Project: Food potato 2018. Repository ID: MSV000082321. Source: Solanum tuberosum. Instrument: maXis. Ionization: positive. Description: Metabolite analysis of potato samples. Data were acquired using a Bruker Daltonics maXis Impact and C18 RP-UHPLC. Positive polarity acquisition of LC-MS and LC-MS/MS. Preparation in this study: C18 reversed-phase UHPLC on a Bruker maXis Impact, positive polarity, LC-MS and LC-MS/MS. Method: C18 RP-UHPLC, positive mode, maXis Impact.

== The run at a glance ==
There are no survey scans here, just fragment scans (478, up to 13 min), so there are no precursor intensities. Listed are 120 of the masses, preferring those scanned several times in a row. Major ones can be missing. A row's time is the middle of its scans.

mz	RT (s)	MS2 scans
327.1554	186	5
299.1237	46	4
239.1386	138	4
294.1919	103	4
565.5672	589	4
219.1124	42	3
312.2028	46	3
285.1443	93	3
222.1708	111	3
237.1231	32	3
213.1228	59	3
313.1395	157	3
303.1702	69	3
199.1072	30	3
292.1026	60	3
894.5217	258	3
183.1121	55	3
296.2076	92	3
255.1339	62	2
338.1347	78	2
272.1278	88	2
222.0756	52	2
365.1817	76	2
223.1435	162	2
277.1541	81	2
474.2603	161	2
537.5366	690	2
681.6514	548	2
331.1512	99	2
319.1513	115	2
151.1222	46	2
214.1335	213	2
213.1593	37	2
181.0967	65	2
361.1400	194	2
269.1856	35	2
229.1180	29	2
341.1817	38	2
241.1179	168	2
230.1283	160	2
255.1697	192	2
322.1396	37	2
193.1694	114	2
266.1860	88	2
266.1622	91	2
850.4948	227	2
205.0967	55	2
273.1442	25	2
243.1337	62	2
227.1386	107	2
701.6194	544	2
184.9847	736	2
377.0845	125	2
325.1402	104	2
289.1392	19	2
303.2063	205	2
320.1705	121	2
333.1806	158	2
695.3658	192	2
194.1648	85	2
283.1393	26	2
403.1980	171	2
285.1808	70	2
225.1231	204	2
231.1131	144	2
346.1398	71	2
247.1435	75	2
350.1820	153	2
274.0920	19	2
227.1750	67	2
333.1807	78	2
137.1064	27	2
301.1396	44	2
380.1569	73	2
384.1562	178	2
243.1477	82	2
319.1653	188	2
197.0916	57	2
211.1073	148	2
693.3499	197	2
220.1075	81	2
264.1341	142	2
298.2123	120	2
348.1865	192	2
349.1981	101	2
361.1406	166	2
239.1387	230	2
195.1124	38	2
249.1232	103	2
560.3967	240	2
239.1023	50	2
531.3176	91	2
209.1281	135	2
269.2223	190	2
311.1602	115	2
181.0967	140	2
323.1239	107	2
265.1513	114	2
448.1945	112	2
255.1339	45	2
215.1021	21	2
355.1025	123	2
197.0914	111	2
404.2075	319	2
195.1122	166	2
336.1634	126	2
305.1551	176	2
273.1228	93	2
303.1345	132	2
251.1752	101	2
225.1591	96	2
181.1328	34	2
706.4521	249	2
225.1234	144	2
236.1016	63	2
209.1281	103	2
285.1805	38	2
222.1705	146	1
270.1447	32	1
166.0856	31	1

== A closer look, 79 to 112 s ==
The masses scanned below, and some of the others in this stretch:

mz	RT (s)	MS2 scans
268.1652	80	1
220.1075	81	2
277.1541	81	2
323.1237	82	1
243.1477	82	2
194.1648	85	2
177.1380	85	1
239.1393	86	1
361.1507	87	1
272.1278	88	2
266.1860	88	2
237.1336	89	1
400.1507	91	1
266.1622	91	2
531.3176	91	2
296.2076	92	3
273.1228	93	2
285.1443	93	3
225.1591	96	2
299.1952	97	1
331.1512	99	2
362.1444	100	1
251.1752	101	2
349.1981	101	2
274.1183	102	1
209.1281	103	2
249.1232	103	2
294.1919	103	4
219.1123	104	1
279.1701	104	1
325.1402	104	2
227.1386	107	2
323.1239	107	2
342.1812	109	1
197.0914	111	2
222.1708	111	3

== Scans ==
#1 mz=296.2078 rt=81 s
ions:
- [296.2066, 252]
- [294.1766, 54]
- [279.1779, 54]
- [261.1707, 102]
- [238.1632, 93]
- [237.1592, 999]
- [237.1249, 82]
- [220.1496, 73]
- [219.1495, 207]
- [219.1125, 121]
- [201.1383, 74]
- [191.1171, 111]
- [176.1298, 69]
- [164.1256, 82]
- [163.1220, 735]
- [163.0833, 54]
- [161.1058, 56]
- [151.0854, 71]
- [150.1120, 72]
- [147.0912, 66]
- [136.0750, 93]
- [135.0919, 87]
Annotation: Mass differences fit H2O + NH3 to 261.1707. By mass alone: 150.1120 C6H16NO3+. Formula: undetermined. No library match.

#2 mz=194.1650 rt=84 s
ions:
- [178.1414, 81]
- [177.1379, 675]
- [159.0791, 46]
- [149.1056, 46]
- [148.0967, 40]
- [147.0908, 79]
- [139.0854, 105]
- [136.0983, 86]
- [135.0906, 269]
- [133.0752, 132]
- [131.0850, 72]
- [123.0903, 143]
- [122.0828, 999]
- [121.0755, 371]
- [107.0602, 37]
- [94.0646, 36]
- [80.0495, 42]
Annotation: C11H20N3+; most likely C11H19N3 as [M+H]+. No structure assigned.
Fragment ions: 80.0495 C5H6N+; 121.0755 C7H9N2+ loss of C4H11N; 123.0903 C7H11N2+ loss of C4H9N; 177.1379 C11H17N2+ loss of NH3

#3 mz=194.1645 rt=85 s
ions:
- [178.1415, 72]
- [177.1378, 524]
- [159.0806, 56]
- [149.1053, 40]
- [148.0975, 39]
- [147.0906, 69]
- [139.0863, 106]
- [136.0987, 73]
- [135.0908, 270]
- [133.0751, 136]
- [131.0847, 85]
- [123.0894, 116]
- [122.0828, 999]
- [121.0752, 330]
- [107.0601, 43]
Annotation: C11H20N3+; most likely C11H19N3 as [M+H]+. No structure assigned.
Fragment ions: 107.0601 C6H7N2+ loss of C5H13N; 121.0752 C7H9N2+ loss of C4H11N; 177.1378 C11H17N2+ loss of NH3

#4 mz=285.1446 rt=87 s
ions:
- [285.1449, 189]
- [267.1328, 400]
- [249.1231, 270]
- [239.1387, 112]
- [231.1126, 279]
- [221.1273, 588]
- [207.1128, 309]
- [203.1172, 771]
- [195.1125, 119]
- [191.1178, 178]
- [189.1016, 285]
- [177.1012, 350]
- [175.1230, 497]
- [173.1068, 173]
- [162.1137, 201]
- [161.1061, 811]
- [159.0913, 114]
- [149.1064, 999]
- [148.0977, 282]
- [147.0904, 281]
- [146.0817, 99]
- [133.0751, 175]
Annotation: C13H21N2O5+; most likely C13H20N2O5 as [M+H]+. No structure assigned.
Fragment ions: 133.0751 C8H9N2+; 146.0817 C6H12NO3+; 159.0913 C10H11N2+; 161.1061 C10H13N2+; 173.1068 C11H13N2+; 175.1230 C11H15N2+; 177.1012 C10H13N2O+; 189.1016 C11H13N2O+; 191.1178 C11H15N2O+ loss of C2H6O4; 195.1125 C10H15N2O2+ loss of C3H6O3; 203.1172 C12H15N2O+; 207.1128 C11H15N2O2+ loss of C2H6O3; 221.1273 C12H17N2O2+ loss of CH2O2 + H2O; 231.1126 C13H15N2O2+ loss of 3 H2O; 239.1387 C12H19N2O3+ loss of CH2O2; 249.1231 C13H17N2O3+ loss of 2 H2O; 267.1328 C13H19N2O4+ loss of H2O; 285.1449 C13H21N2O5+ (precursor)

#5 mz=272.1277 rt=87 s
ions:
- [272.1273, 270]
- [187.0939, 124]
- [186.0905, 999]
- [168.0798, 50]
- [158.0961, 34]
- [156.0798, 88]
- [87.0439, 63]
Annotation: Ion formula C16H18NO3+; adduct and structure open.
Fragment ions: 87.0439 C4H7O2+; 156.0798 C11H10N+; 168.0798 C12H10N+; 186.0905 C12H12NO+ loss of C4H6O2; 272.1273 C16H18NO3+ (precursor)

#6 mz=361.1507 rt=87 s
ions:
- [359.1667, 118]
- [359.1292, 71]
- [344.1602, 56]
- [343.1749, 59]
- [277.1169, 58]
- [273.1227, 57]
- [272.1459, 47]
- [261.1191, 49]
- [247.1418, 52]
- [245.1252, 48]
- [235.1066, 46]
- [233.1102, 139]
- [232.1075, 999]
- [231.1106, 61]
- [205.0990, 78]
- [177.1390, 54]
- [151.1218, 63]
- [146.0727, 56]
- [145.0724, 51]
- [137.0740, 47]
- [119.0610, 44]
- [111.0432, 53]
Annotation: Mass differences fit C5H7NO3 to 232.1075. Candidate ion formulas, none certain: C17H21N4O5+, score 0.23. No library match.

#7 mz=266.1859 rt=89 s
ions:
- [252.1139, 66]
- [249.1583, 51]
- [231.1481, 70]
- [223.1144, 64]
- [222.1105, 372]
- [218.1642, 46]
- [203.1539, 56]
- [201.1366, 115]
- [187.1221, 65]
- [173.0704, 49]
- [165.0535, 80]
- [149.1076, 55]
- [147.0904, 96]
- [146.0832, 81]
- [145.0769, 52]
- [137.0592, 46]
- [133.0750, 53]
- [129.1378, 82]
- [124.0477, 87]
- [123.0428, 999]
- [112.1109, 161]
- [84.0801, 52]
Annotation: By mass alone: 129.1378 C7H17N2+, 112.1109 C7H14N+, 84.0801 C5H10N+. Formula: undetermined. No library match.

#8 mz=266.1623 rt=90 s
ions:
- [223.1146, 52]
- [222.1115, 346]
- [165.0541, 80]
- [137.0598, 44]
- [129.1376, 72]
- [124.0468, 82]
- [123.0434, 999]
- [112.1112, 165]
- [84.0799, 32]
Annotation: By mass alone: 129.1376 C7H17N2+, 112.1112 C7H14N+. Formula: undetermined. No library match.

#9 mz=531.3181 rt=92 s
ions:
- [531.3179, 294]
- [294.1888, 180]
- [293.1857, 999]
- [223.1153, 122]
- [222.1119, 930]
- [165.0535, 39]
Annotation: Likely Kukoamine A, O=C(CCc1ccc(O)c(O)c1)NCCCNCCCCNCCCNC(=O)CCc1ccc(O)c(O)c1 (C28H42N4O6, [M+H]+). Class: Phenols.
Fragment ions: 222.1119 C12H16NO3+ from *CCCNC(=O)CCc1ccc(O)c(O)c1; 531.3179 C28H43N4O6+ (precursor)
Possible structures for C28H42N4O6 [M+H]+ (probability): Kukoamine A, O=C(CCc1ccc(O)c(O)c1)NCCCNCCCCNCCCNC(=O)CCc1ccc(O)c(O)c1: 80%; Kukoamine B, NCCCN(CCCCNCCCNC(=O)CCc1ccc(O)c(O)c1)C(=O)CCc1ccc(O)c(O)c1: 14%; none of these: 6%

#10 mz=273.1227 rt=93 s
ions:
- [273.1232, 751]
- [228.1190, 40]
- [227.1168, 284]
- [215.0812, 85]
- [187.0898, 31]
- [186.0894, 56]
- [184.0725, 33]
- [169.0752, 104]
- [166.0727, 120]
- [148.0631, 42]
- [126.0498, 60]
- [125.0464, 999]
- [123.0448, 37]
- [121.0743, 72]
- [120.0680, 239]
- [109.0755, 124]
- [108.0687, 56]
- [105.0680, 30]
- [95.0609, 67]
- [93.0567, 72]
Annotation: C15H17N2O3+; most likely C15H16N2O3 as [M+H]+. No structure assigned.
Fragment ions: 95.0609 C5H7N2+; 109.0755 C6H9N2+; 169.0752 C11H9N2+; 186.0894 C12H12NO+ loss of C3H5NO2; 215.0812 C12H11N2O2+ loss of C3H6O; 227.1168 C14H15N2O+ loss of CH2O2; 273.1232 C15H17N2O3+ (precursor)

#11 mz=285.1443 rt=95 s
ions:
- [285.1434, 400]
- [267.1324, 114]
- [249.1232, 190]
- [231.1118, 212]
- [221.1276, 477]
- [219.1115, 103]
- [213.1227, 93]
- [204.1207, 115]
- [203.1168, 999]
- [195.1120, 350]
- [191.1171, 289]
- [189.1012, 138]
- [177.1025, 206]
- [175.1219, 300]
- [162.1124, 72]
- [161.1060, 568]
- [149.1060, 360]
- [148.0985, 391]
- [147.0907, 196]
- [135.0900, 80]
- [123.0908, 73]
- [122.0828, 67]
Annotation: C13H21N2O5+; most likely C13H20N2O5 as [M+H]+. No structure assigned.
Fragment ions: 123.0908 C7H11N2+; 161.1060 C10H13N2+; 162.1124 C7H16NO3+; 175.1219 C11H15N2+; 177.1025 C10H13N2O+; 189.1012 C11H13N2O+; 191.1171 C11H15N2O+ loss of C2H6O4; 195.1120 C10H15N2O2+ loss of C3H6O3; 203.1168 C12H15N2O+; 213.1227 C10H17N2O3+ loss of C3H4O2; 219.1115 C12H15N2O2+; 221.1276 C12H17N2O2+ loss of CH2O2 + H2O; 231.1118 C13H15N2O2+ loss of 3 H2O; 249.1232 C13H17N2O3+ loss of 2 H2O; 267.1324 C13H19N2O4+ loss of H2O; 285.1434 C13H21N2O5+ (precursor)

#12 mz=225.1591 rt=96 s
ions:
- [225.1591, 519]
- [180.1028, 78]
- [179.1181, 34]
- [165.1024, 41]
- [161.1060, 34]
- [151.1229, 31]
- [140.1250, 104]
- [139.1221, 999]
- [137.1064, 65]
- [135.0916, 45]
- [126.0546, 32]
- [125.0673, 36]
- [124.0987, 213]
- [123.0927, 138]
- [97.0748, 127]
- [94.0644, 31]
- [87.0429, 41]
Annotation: C12H21N2O2+; most likely C12H20N2O2 as [M+H]+. No structure assigned.
Fragment ions: 87.0429 C4H7O2+; 97.0748 C5H9N2+; 137.1064 C8H13N2+ loss of C4H8O2; 139.1221 C8H15N2+ loss of C4H6O2; 165.1024 C9H13N2O+ loss of C3H8O; 225.1591 C12H21N2O2+ (precursor)

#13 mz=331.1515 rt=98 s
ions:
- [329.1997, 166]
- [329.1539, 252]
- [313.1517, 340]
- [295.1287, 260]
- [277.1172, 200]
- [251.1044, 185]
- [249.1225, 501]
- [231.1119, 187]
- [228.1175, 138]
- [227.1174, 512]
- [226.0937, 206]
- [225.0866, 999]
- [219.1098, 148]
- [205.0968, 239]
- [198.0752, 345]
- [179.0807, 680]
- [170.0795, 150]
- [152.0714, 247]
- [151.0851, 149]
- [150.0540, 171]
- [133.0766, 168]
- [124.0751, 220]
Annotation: Likely calcium adduct ion: CaC11H28N2O5Na+.

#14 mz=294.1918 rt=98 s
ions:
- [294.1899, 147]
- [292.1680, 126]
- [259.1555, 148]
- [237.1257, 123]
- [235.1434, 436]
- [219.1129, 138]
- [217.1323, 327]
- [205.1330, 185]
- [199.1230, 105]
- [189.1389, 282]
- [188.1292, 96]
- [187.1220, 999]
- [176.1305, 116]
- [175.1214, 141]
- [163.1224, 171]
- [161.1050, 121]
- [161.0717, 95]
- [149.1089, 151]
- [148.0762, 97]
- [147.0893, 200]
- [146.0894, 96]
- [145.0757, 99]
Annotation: C14H24N5O2+; most likely C14H23N5O2 as [M+H]+. No structure assigned. A better scan would help confirm this.
Fragment ions: 145.0757 C9H9N2+; 148.0762 C9H10NO+; 161.1050 C10H13N2+; 163.1224 C10H15N2+; 175.1214 C11H15N2+; 187.1220 C12H15N2+; 189.1389 C12H17N2+; 199.1230 C13H15N2+; 205.1330 C12H17N2O+ loss of C2H7N3O; 217.1323 C13H17N2O+ loss of CH7N3O; 219.1129 C12H15N2O2+ loss of C2H9N3; 235.1434 C13H19N2O2+ loss of CH5N3; 259.1555 C14H19N4O+ loss of H2O + NH3; 294.1899 C14H24N5O2+ (precursor)

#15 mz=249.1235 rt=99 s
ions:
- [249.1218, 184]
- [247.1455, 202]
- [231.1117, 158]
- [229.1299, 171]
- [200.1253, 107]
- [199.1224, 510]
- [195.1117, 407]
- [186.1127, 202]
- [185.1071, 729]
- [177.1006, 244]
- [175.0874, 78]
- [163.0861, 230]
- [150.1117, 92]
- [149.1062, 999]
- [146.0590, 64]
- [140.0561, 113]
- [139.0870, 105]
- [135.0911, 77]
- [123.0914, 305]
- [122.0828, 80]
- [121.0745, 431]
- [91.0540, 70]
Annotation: Best ion formula, uncertain: C13H17N2O3+.
Fragment ions: 91.0540 C7H7+; 121.0745 C7H9N2+; 123.0914 C7H11N2+; 139.0870 C7H11N2O+; 146.0590 C9H8NO+; 163.0861 C9H11N2O+ loss of C4H6O2; 175.0874 C10H11N2O+ loss of C3H6O2; 177.1006 C10H13N2O+ loss of C3H4O2; 185.1071 C12H13N2+ loss of CH2O2 + H2O; 195.1117 C10H15N2O2+ loss of C3H2O; 231.1117 C13H15N2O2+ loss of H2O; 249.1218 C13H17N2O3+ (precursor)

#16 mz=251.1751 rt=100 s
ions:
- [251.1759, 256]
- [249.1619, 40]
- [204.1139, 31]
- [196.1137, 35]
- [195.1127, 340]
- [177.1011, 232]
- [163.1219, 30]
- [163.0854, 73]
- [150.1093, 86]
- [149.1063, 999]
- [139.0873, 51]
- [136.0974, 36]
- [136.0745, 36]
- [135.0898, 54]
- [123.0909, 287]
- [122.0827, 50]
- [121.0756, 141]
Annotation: Ion formula C14H23N2O2+; adduct and structure open.
Fragment ions: 121.0756 C7H9N2+; 123.0909 C7H11N2+; 139.0873 C7H11N2O+; 163.0854 C9H11N2O+ loss of C5H12O; 177.1011 C10H13N2O+ loss of C4H10O; 195.1127 C10H15N2O2+ loss of C4H8; 251.1759 C14H23N2O2+ (precursor)

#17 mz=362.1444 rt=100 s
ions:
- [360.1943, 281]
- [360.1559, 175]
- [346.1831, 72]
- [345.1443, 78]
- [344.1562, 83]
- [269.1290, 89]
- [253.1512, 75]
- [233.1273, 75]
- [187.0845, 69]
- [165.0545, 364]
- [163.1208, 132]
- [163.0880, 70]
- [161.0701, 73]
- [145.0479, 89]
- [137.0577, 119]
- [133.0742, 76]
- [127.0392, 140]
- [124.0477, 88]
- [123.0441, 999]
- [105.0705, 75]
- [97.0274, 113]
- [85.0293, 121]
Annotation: Best ion formula, uncertain: C15H24NO9+.
Fragment ions: 85.0293 C4H5O2+; 97.0274 C5H5O2+; 105.0705 C8H9+; 123.0441 C7H7O2+; 127.0392 C6H7O3+; 137.0577 C8H9O2+; 145.0479 C6H9O4+; 165.0545 C9H9O3+

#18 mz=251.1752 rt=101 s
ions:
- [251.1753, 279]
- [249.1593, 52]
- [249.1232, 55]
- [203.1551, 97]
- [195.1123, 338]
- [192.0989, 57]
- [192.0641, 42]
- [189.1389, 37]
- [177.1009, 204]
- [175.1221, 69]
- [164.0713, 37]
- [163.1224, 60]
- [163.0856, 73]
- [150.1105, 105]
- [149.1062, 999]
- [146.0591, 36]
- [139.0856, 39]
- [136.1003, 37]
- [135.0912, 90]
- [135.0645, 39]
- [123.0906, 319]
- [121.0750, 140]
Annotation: C14H23N2O2+; most likely C14H22N2O2 as [M+H]+. No structure assigned.
Fragment ions: 121.0750 C7H9N2+; 123.0906 C7H11N2+; 163.0856 C9H11N2O+ loss of C5H12O; 163.1224 C10H15N2+ loss of C4H8O2; 175.1221 C11H15N2+ loss of C3H8O2; 177.1009 C10H13N2O+ loss of C4H10O; 195.1123 C10H15N2O2+ loss of C4H8; 203.1551 C13H19N2+ loss of CH4O2; 251.1753 C14H23N2O2+ (precursor)
Possible structures for C14H22N2O2 [M+H]+ (probability): 4-[6-(dimethylamino)-3-pyridinyl]-2,2-dimethyloxan-4-ol, CN(C)c1ccc(C2(O)CCOC(C)(C)C2)cn1: 13%; none of these: 87%

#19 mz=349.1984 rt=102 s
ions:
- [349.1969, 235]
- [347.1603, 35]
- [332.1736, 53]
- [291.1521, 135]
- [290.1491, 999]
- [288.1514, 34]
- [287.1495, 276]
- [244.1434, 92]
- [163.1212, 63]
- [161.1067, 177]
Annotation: Formula: undetermined. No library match.

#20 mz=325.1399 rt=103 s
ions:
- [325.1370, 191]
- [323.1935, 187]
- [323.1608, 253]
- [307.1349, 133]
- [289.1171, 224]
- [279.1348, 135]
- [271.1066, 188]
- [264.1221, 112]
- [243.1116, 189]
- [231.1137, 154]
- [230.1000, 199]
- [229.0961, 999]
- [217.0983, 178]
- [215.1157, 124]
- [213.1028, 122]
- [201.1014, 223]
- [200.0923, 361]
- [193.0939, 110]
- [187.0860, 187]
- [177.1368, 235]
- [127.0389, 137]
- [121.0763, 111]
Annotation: C15H21N2O6+; most likely C15H20N2O6 as [M+H]+. No structure assigned.
Fragment ions: 121.0763 C7H9N2+; 127.0389 C6H7O3+; 177.1368 C11H17N2+; 187.0860 C11H11N2O+; 200.0923 C9H14NO4+; 201.1014 C12H13N2O+; 213.1028 C13H13N2O+; 215.1157 C13H15N2O+; 229.0961 C13H13N2O2+; 231.1137 C13H15N2O2+ loss of C2H6O4; 243.1116 C14H15N2O2+; 264.1221 C14H18NO4+ loss of CH3NO2; 271.1066 C15H15N2O3+ loss of 3 H2O; 279.1348 C14H19N2O4+ loss of CH2O2; 289.1171 C15H17N2O4+ loss of 2 H2O; 325.1370 C15H21N2O6+ (precursor)

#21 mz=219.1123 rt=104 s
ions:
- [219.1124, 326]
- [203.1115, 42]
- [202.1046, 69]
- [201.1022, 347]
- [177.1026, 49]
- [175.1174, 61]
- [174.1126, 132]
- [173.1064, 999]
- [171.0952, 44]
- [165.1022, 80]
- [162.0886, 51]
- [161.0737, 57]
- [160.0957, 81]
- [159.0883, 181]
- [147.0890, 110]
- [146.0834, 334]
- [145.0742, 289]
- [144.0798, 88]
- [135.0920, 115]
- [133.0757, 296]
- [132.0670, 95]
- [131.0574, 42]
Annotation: C12H15N2O2+; most likely C12H14N2O2 as [M+H]+. No structure assigned. Class: Benzimidazoles.
Fragment ions: 133.0757 C8H9N2+ loss of C4H6O2; 144.0798 C10H10N+ loss of C2H5NO2; 145.0742 C9H9N2+ loss of C3H6O2; 165.1022 C9H13N2O+ loss of C3H2O; 173.1064 C11H13N2+ loss of CH2O2; 177.1026 C10H13N2O+ loss of C2H2O; 201.1022 C12H13N2O+ loss of H2O; 219.1124 C12H15N2O2+ (precursor)
Possible structures for C12H14N2O2 [M+H]+ (probability): 4-(1-methylbenzimidazol-2-yl)butanoic acid, Cn1c(CCCC(=O)O)nc2ccccc21: 29%; 2-hydroxy-2-methyl-3-(1-methylbenzimidazol-2-yl)propanal, Cn1c(CC(C)(O)C=O)nc2ccccc21: 5%; none of these: 66%

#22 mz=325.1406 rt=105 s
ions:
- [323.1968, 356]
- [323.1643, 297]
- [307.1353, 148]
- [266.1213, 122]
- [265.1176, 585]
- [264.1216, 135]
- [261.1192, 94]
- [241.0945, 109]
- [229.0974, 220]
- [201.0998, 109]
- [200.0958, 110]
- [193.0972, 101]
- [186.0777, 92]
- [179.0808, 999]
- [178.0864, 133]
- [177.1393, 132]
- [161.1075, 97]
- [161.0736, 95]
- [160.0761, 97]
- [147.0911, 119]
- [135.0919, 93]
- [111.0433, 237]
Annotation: C15H21N2O6+; most likely C15H20N2O6 as [M+H]+. No structure assigned. A better scan would help confirm this.
Fragment ions: 111.0433 C6H7O2+; 160.0761 C10H10NO+; 161.1075 C10H13N2+; 177.1393 C11H17N2+; 178.0864 C10H12NO2+; 179.0808 C9H11N2O2+; 193.0972 C10H13N2O2+; 201.0998 C12H13N2O+; 229.0974 C13H13N2O2+; 241.0945 C14H13N2O2+; 264.1216 C14H18NO4+ loss of CH3NO2; 265.1176 C13H17N2O4+ loss of C2H4O2

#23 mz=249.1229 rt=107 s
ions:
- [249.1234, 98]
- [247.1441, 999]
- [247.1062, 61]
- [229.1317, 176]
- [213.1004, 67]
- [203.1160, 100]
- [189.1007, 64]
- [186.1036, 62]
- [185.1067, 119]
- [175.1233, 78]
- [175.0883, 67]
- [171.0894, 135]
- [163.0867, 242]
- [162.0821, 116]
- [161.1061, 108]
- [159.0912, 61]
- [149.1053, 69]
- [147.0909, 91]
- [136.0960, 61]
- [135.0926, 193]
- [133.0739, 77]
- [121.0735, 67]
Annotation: Ion formula C11H18N2NaO3+; adduct and structure open. This ion alone may not settle the call.

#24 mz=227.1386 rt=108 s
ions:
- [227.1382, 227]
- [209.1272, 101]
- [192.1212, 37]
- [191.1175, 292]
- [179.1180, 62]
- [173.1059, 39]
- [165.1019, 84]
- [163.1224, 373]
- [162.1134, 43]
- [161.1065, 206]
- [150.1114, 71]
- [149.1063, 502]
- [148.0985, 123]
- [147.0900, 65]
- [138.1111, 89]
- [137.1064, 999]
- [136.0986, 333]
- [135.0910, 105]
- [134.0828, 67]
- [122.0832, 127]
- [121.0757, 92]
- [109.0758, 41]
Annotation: C11H19N2O3+; most likely C11H18N2O3 as [M+H]+. No structure assigned. Class: Diazines.
Fragment ions: 109.0758 C6H9N2+; 121.0757 C7H9N2+; 137.1064 C8H13N2+ loss of C3H6O3; 161.1065 C10H13N2+; 163.1224 C10H15N2+ loss of CH2O2 + H2O; 165.1019 C9H13N2O+ loss of C2H6O2; 179.1180 C10H15N2O+ loss of CH4O2; 191.1175 C11H15N2O+ loss of 2 H2O; 209.1272 C11H17N2O2+ loss of H2O; 227.1382 C11H19N2O3+ (precursor)

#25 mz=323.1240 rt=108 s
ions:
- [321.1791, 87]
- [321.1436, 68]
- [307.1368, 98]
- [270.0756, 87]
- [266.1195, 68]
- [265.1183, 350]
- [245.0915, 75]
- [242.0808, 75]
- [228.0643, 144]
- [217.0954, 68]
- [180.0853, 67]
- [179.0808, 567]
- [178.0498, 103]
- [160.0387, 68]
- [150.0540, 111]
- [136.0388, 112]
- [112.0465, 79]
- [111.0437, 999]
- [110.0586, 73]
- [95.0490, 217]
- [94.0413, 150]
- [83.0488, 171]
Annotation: Best ion formula, uncertain: C15H19N2O6+.
Fragment ions: 83.0488 C5H7O+; 95.0490 C6H7O+; 110.0586 C6H8NO+; 111.0437 C6H7O2+; 136.0388 C7H6NO2+; 150.0540 C8H8NO2+; 160.0387 C9H6NO2+; 178.0498 C9H8NO3+; 179.0808 C9H11N2O2+; 217.0954 C12H13N2O2+; 228.0643 C13H10NO3+; 242.0808 C14H12NO3+; 245.0915 C13H13N2O3+ loss of C2H6O3; 265.1183 C13H17N2O4+ loss of C2H2O2; 270.0756 C15H12NO4+ loss of 2 H2O + NH3

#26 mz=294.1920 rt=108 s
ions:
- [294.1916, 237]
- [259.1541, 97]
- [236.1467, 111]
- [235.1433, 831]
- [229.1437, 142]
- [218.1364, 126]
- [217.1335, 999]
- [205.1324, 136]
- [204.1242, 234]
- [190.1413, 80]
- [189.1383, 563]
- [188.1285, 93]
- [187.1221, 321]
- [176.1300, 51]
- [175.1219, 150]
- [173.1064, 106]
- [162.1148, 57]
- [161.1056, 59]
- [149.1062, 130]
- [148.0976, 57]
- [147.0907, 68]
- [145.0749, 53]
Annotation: C14H24N5O2+; most likely C14H23N5O2 as [M+H]+. No structure assigned. A better scan would help confirm this.
Fragment ions: 145.0749 C9H9N2+; 161.1056 C10H13N2+; 173.1064 C11H13N2+; 175.1219 C11H15N2+; 187.1221 C12H15N2+; 189.1383 C12H17N2+; 204.1242 C10H14N5+ loss of C4H10O2; 205.1324 C12H17N2O+ loss of C2H7N3O; 217.1335 C13H17N2O+ loss of CH7N3O; 229.1437 C13H17N4+; 235.1433 C13H19N2O2+ loss of CH5N3; 259.1541 C14H19N4O+ loss of H2O + NH3; 294.1916 C14H24N5O2+ (precursor)

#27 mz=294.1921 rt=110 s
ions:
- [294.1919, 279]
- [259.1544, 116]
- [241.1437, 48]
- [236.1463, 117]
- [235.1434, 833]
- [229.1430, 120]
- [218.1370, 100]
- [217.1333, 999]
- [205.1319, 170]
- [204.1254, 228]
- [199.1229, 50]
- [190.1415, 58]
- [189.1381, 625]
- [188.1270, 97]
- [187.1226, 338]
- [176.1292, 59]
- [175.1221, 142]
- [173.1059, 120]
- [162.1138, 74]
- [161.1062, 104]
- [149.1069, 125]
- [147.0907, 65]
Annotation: C14H24N5O2+; most likely C14H23N5O2 as [M+H]+. No structure assigned. A better scan would help confirm this.
Fragment ions: 161.1062 C10H13N2+; 173.1059 C11H13N2+; 175.1221 C11H15N2+; 187.1226 C12H15N2+; 189.1381 C12H17N2+; 199.1229 C13H15N2+; 205.1319 C12H17N2O+ loss of C2H7N3O; 217.1333 C13H17N2O+ loss of CH7N3O; 229.1430 C13H17N4+; 235.1434 C13H19N2O2+ loss of CH5N3; 241.1437 C14H17N4+ loss of 2 H2O + NH3; 259.1544 C14H19N4O+ loss of H2O + NH3; 294.1919 C14H24N5O2+ (precursor)

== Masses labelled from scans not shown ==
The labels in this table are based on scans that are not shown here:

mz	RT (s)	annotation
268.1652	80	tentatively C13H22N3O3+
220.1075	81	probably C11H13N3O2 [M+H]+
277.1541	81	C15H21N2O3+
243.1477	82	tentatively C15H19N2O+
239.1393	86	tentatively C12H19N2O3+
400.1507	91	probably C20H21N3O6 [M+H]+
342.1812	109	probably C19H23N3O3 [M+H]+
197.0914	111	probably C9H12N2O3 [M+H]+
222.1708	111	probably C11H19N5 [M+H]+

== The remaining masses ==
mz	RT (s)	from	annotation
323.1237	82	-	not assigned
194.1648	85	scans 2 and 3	probably C11H19N3 [M+H]+
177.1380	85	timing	probably [M+H-NH3]+ of the molecule that gives 194.1648 (C11H19N3)
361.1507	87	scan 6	not assigned
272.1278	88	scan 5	C16H18NO3+
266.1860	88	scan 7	not assigned
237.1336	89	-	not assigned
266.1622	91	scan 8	not assigned
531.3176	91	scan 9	likely Kukoamine A, C28H42N4O6 [M+H]+
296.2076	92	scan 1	not assigned
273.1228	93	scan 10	probably C15H16N2O3 [M+H]+
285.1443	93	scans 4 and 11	probably C13H20N2O5 [M+H]+
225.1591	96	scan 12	probably C12H20N2O2 [M+H]+
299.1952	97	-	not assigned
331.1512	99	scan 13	probably a calcium adduct ion
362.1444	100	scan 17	tentatively C15H24NO9+
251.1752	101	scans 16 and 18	probably C14H22N2O2 [M+H]+
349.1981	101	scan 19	not assigned
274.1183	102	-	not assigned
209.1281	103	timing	probably [M+H-H2O]+ of the molecule that gives 227.1386 (C11H18N2O3)
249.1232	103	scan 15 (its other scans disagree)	tentatively C13H17N2O3+
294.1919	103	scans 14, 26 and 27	probably C14H23N5O2 [M+H]+
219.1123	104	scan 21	probably C12H14N2O2 [M+H]+
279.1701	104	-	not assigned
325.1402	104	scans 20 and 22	probably C15H20N2O6 [M+H]+
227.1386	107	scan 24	probably C11H18N2O3 [M+H]+
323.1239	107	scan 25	tentatively C15H19N2O6+

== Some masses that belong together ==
- At 85 s, 2 masses probably come from one molecule, C11H19N3: 194.1648 [M+H]+ and 177.1380 [M+H-NH3]+.
- At 107 s, 2 masses probably come from one molecule, C11H18N2O3: 227.1386 [M+H]+ and 209.1281 [M+H-H2O]+.